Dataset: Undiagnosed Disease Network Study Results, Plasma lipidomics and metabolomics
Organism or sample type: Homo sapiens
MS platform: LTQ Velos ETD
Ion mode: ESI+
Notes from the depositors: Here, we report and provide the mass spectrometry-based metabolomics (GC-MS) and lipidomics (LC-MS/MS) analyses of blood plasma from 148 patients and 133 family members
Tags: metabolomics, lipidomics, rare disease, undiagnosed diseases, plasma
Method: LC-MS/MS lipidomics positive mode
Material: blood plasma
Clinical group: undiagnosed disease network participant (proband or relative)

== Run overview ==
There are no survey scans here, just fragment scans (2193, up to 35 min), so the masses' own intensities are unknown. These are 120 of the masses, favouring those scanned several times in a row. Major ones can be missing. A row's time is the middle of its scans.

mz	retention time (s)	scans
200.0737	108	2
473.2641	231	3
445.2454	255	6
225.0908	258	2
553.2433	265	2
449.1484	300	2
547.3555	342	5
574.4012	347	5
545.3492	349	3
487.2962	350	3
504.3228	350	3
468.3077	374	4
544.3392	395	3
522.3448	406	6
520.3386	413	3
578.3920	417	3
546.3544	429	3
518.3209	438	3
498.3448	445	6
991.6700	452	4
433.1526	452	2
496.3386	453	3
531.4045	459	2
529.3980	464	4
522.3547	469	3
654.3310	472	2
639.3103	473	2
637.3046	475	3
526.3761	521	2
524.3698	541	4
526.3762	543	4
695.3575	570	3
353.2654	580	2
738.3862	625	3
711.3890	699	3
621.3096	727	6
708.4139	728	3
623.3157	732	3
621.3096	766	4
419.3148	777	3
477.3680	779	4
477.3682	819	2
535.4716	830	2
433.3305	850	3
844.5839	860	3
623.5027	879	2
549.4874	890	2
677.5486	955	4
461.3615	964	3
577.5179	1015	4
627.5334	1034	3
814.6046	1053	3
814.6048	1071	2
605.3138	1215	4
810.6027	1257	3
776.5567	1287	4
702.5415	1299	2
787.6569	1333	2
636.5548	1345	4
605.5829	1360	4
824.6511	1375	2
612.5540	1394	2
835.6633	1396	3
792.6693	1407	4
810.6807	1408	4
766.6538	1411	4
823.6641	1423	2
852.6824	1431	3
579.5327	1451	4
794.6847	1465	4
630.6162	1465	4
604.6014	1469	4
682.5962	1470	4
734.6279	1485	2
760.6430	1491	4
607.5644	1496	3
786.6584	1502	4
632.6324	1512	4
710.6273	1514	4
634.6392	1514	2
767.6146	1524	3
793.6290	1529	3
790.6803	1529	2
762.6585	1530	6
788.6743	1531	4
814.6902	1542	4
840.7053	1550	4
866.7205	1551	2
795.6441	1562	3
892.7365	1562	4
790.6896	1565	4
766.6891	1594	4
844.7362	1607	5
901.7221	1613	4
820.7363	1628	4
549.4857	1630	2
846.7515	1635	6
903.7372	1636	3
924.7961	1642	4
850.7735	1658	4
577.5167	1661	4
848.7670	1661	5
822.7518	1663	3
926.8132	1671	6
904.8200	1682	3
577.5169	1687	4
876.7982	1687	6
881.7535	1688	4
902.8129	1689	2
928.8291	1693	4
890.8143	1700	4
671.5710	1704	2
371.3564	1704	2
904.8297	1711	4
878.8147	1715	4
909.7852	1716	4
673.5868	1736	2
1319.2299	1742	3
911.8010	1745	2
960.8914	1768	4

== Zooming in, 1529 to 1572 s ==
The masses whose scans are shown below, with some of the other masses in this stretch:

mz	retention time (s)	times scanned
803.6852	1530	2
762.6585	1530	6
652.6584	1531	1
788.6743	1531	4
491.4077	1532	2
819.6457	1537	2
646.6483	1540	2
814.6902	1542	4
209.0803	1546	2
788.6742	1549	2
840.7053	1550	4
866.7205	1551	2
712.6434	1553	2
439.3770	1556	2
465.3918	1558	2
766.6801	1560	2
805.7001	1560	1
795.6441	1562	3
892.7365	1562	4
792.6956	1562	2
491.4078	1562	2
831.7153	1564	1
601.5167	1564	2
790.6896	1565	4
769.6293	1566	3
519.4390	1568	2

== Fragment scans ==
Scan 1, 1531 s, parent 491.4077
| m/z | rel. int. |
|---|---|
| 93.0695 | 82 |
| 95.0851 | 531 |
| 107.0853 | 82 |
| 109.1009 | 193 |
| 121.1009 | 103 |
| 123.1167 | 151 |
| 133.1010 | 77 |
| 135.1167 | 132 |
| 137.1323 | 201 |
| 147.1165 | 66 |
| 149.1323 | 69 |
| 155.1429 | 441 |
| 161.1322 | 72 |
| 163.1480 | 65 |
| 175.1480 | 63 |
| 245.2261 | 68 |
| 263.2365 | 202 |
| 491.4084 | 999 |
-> Ion formula C31H55O4+; adduct and structure open. Class: Glycerolipids.
Annotated peaks:
  491.4084: C31H55O4+ (precursor)
  263.2365: C18H31O+
  245.2261: C18H29+
  175.1480: C13H19+
  163.1480: C12H19+
  161.1322: C12H17+
  155.1429: C10H19O+
  149.1323: C11H17+
  147.1165: C11H15+
  137.1323: C10H17+
  135.1167: C10H15+
  133.1010: C10H13+
  123.1167: C9H15+
  121.1009: C9H13+
  109.1009: C8H13+
  107.0853: C8H11+
  95.0851: C7H11+
  93.0695: C7H9+

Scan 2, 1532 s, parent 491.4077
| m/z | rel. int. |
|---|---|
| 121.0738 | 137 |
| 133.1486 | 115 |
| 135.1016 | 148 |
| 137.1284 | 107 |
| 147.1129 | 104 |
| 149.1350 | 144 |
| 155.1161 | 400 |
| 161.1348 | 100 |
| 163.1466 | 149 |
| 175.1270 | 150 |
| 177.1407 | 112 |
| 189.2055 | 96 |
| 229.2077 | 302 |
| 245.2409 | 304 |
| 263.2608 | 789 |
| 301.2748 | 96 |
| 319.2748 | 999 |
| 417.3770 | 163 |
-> Ion formula C31H55O4+; adduct and structure open. A better scan would help confirm this. Much of the strong signal is not assigned to this ion.

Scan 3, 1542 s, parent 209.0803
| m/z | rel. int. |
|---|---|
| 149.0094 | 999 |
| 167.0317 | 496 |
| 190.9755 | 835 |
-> Ion formula probably C11H13O4+. Much of the strong signal is not assigned to this ion.

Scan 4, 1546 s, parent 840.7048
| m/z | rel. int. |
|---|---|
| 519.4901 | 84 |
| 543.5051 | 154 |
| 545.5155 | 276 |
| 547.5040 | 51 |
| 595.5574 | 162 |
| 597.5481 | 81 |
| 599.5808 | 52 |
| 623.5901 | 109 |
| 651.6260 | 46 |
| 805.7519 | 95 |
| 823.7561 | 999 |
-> Ion formula probably C53H94NO6+. A better scan would help confirm this. Much of the strong signal is not assigned to this ion.

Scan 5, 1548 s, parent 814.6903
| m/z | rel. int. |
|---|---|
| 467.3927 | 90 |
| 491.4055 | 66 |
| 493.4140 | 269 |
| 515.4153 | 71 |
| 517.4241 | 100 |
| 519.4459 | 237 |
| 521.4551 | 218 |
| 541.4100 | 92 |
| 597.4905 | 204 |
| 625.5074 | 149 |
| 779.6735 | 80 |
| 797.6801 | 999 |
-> Ion formula C51H92NO6+; adduct and structure open.

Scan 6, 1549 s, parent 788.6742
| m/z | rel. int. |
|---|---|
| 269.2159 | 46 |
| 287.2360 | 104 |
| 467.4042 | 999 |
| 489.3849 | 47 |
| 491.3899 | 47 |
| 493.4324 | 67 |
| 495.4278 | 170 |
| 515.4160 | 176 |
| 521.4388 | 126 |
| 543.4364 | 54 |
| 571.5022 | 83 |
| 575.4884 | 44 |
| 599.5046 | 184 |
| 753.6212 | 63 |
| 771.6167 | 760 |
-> Ion formula C49H90NO6+; adduct and structure open. Much of the strong signal is not assigned to this ion.

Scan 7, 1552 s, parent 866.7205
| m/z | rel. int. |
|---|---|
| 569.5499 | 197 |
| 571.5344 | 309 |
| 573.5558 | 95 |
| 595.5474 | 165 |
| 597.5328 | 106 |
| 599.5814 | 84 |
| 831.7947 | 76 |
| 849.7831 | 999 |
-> Ion formula probably C55H96NO6+. Much of the strong signal is not assigned to this ion.

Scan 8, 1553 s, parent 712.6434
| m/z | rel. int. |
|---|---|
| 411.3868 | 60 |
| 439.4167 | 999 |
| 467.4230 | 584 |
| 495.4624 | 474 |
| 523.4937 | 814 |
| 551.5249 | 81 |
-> Ion formula probably C43H86NO6+. A better scan would help confirm this.

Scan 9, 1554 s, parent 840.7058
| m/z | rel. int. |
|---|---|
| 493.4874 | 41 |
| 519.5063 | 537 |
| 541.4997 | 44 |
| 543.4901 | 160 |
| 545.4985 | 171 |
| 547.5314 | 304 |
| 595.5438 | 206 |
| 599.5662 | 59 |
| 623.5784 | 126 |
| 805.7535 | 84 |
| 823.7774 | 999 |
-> Ion formula probably C53H94NO6+. A better scan would help confirm this. Much of the strong signal is not assigned to this ion.

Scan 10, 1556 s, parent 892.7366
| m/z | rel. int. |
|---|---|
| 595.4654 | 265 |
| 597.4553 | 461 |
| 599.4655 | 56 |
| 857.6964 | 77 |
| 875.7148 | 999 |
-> C57H98NO6+; most likely C57H94O6 as [M+NH4]+. No structure assigned. Class: Glycerolipids. A better scan would help confirm this.
Annotated peaks:
  875.7148: C57H95O6+ (NH3 lost)
  599.4655: C38H63O5+

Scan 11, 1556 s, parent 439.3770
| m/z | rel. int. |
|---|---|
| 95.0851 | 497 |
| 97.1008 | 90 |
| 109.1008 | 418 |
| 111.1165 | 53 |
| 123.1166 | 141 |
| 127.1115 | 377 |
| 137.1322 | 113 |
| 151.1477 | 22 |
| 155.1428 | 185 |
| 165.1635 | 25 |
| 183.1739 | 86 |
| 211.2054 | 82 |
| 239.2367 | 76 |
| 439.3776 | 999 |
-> Ion formula probably C27H51O4+.
Annotated peaks:
  439.3776: C27H51O4+ (precursor)
  239.2367: C16H31O+
  211.2054: C14H27O+
  183.1739: C12H23O+
  165.1635: C12H21+
  155.1428: C10H19O+
  151.1477: C11H19+
  137.1322: C10H17+
  127.1115: C8H15O+
  123.1166: C9H15+
  111.1165: C8H15+
  109.1008: C8H13+
  97.1008: C7H13+
  95.0851: C7H11+

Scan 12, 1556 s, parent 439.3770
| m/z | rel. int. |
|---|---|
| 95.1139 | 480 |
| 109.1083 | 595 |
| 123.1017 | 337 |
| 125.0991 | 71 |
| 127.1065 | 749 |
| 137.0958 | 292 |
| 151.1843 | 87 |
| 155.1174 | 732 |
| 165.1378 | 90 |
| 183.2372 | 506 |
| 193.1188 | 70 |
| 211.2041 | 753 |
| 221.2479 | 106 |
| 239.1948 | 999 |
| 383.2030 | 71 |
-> Ion formula probably C27H51O4+. A better scan would help confirm this. Much of the strong signal is not assigned to this ion.

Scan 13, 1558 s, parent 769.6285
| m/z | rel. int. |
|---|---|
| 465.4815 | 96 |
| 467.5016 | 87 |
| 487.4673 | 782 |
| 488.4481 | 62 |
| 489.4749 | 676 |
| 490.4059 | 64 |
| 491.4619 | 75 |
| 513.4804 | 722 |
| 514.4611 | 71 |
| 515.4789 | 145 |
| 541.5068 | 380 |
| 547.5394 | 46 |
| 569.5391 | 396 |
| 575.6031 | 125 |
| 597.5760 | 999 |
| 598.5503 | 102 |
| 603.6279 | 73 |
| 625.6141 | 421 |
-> Ion formula probably C47H86NaO6+. A better scan would help confirm this.

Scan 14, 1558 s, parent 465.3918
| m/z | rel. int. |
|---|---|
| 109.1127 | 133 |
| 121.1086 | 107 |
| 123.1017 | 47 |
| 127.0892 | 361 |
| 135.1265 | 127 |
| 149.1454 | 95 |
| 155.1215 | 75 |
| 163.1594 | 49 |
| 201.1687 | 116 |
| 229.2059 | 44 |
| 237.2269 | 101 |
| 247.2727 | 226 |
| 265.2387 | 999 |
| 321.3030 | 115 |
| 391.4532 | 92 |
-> Ion formula C29H53O4+; adduct and structure open. A better scan would help confirm this.

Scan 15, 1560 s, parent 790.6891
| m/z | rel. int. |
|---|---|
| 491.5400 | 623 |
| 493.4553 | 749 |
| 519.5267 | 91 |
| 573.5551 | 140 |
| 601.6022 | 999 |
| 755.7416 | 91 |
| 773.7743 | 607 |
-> Ion formula C49H92NO6+; adduct and structure open. A better scan would help confirm this.

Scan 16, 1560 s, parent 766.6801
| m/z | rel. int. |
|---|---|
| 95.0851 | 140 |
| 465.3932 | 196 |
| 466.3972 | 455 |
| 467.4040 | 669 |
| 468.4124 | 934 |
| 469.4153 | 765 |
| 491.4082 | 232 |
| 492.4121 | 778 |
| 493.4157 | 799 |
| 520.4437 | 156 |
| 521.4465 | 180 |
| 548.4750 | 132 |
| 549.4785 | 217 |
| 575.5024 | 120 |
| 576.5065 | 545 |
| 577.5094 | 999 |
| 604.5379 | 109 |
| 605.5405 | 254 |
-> Ion formula probably C47H90NO6+. What was isolated is the M+2 isotope of that ion.

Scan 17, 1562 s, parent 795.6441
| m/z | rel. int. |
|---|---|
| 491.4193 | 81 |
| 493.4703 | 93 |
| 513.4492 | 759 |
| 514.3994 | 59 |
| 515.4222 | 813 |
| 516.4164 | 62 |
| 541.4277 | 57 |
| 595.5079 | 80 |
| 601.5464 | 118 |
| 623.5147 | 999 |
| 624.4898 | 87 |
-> Ion formula probably C49H88NaO6+. A better scan would help confirm this.

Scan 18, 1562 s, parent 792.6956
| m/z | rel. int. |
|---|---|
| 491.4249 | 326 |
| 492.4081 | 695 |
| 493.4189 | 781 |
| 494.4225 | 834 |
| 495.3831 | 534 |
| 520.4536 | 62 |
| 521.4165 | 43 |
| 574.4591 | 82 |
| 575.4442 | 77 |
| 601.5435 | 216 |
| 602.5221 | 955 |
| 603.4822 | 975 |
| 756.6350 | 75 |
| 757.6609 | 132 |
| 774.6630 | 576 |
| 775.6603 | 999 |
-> Ion formula C49H92NO6+; adduct and structure open. What was isolated is the M+2 isotope of that ion.

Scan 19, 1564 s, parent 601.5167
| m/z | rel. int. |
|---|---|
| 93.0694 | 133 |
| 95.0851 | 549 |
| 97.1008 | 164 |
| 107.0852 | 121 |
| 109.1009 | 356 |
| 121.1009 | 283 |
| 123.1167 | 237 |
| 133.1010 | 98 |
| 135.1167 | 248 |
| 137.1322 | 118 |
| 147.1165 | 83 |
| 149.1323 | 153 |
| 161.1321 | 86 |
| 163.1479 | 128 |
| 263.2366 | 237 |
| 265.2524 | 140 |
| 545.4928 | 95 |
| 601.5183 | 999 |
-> Ion formula probably C39H69O4+.
Annotated peaks:
  601.5183: C39H69O4+ (precursor)
  545.4928: C36H65O3+ (C3H4O lost)
  265.2524: C18H33O+
  263.2366: C18H31O+
  163.1479: C12H19+
  161.1321: C12H17+
  149.1323: C11H17+
  147.1165: C11H15+
  137.1322: C10H17+
  135.1167: C10H15+
  133.1010: C10H13+
  123.1167: C9H15+
  121.1009: C9H13+
  109.1009: C8H13+
  107.0852: C8H11+
  97.1008: C7H13+
  95.0851: C7H11+
  93.0694: C7H9+

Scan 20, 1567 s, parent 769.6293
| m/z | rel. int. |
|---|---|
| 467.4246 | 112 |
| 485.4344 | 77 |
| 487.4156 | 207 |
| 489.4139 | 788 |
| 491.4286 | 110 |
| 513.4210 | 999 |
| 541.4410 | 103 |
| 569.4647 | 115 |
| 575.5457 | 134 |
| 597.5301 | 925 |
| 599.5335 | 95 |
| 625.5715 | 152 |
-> Ion formula C47H86NaO6+; adduct and structure open. A better scan would help confirm this.

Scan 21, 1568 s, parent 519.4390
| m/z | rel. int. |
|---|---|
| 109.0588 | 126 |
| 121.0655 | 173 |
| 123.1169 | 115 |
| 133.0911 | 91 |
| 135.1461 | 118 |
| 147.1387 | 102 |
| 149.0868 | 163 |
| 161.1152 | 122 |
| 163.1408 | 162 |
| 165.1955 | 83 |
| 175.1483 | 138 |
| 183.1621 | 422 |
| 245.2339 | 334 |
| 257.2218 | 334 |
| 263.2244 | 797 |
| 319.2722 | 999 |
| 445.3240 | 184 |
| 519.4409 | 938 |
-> Ion formula C33H59O4+; adduct and structure open. A better scan would help confirm this. Much of the strong signal is not assigned to this ion.

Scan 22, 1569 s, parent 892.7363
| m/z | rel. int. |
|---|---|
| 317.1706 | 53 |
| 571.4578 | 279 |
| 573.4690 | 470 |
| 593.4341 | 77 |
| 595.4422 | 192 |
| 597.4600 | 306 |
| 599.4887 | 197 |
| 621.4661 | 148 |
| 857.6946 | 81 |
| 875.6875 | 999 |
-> Ion formula probably C57H98NO6+. A better scan would help confirm this. Much of the strong signal is not assigned to this ion.

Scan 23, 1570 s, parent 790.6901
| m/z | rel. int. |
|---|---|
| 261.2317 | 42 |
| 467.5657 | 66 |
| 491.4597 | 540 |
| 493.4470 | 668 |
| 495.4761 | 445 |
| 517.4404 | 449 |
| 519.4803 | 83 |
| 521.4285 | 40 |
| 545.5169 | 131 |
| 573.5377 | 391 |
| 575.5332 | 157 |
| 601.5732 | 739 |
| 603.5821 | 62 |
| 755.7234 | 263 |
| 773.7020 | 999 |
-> Ion formula probably C49H92NO6+. Much of the strong signal is not assigned to this ion.

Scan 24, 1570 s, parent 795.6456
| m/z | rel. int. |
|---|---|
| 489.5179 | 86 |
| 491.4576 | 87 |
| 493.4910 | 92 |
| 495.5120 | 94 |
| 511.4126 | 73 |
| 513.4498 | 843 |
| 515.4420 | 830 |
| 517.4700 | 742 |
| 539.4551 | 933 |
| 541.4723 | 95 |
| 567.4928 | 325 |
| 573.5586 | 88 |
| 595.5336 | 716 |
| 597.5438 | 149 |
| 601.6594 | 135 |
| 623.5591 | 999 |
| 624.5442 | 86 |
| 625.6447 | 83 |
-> C49H88NaO6+; most likely C49H88O6 as [M+Na]+. No structure assigned. Class: Glycerolipids. A better scan would help confirm this.
Annotated peaks:
  597.5438: C37H73O5+ (C12H15NaO lost)
  567.4928: C33H68NaO5+
  515.4420: C32H60NaO3+
  513.4498: C31H61O5+
  495.5120: C33H67O2+

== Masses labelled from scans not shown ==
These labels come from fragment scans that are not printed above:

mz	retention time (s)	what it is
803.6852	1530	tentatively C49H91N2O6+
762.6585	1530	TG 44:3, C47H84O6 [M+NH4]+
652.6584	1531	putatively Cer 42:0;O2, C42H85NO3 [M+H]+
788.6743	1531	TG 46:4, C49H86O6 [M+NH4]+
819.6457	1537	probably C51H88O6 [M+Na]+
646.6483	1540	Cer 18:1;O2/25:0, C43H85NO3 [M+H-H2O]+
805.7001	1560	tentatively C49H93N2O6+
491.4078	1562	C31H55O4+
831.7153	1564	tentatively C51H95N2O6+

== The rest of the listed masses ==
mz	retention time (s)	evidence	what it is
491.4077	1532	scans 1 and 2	C31H55O4+
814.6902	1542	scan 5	probably C51H92NO6+
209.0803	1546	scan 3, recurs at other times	tentatively C11H13O4+ (the spectrum may be mixed) (perhaps background, or a peak's tail)
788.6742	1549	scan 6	probably C49H90NO6+ (the spectrum may be mixed)
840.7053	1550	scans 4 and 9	tentatively C53H94NO6+ (the spectrum may be mixed)
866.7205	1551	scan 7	tentatively C55H96NO6+ (the spectrum may be mixed)
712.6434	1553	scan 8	tentatively C43H86NO6+
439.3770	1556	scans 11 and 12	tentatively C27H51O4+
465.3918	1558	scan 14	probably C29H53O4+
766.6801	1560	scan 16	perhaps an isotope peak of C47H90NO6+
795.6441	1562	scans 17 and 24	probably C49H88O6 [M+Na]+
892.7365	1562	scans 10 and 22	probably C57H94O6 [M+NH4]+
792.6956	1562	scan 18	perhaps an isotope peak of C49H92NO6+
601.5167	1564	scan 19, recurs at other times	tentatively C39H69O4+ (perhaps background, or a peak's tail)
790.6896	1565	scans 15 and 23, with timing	probably [M+NH4]+ of the molecule that gives 795.6441 (C49H88O6)
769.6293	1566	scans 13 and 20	tentatively C47H86NaO6+
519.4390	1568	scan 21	probably C33H59O4+ (the spectrum may be mixed)

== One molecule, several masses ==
- At 1562 s, 2 masses probably come from one molecule, C49H88O6: 795.6441 [M+Na]+ and 790.6896 [M+NH4]+.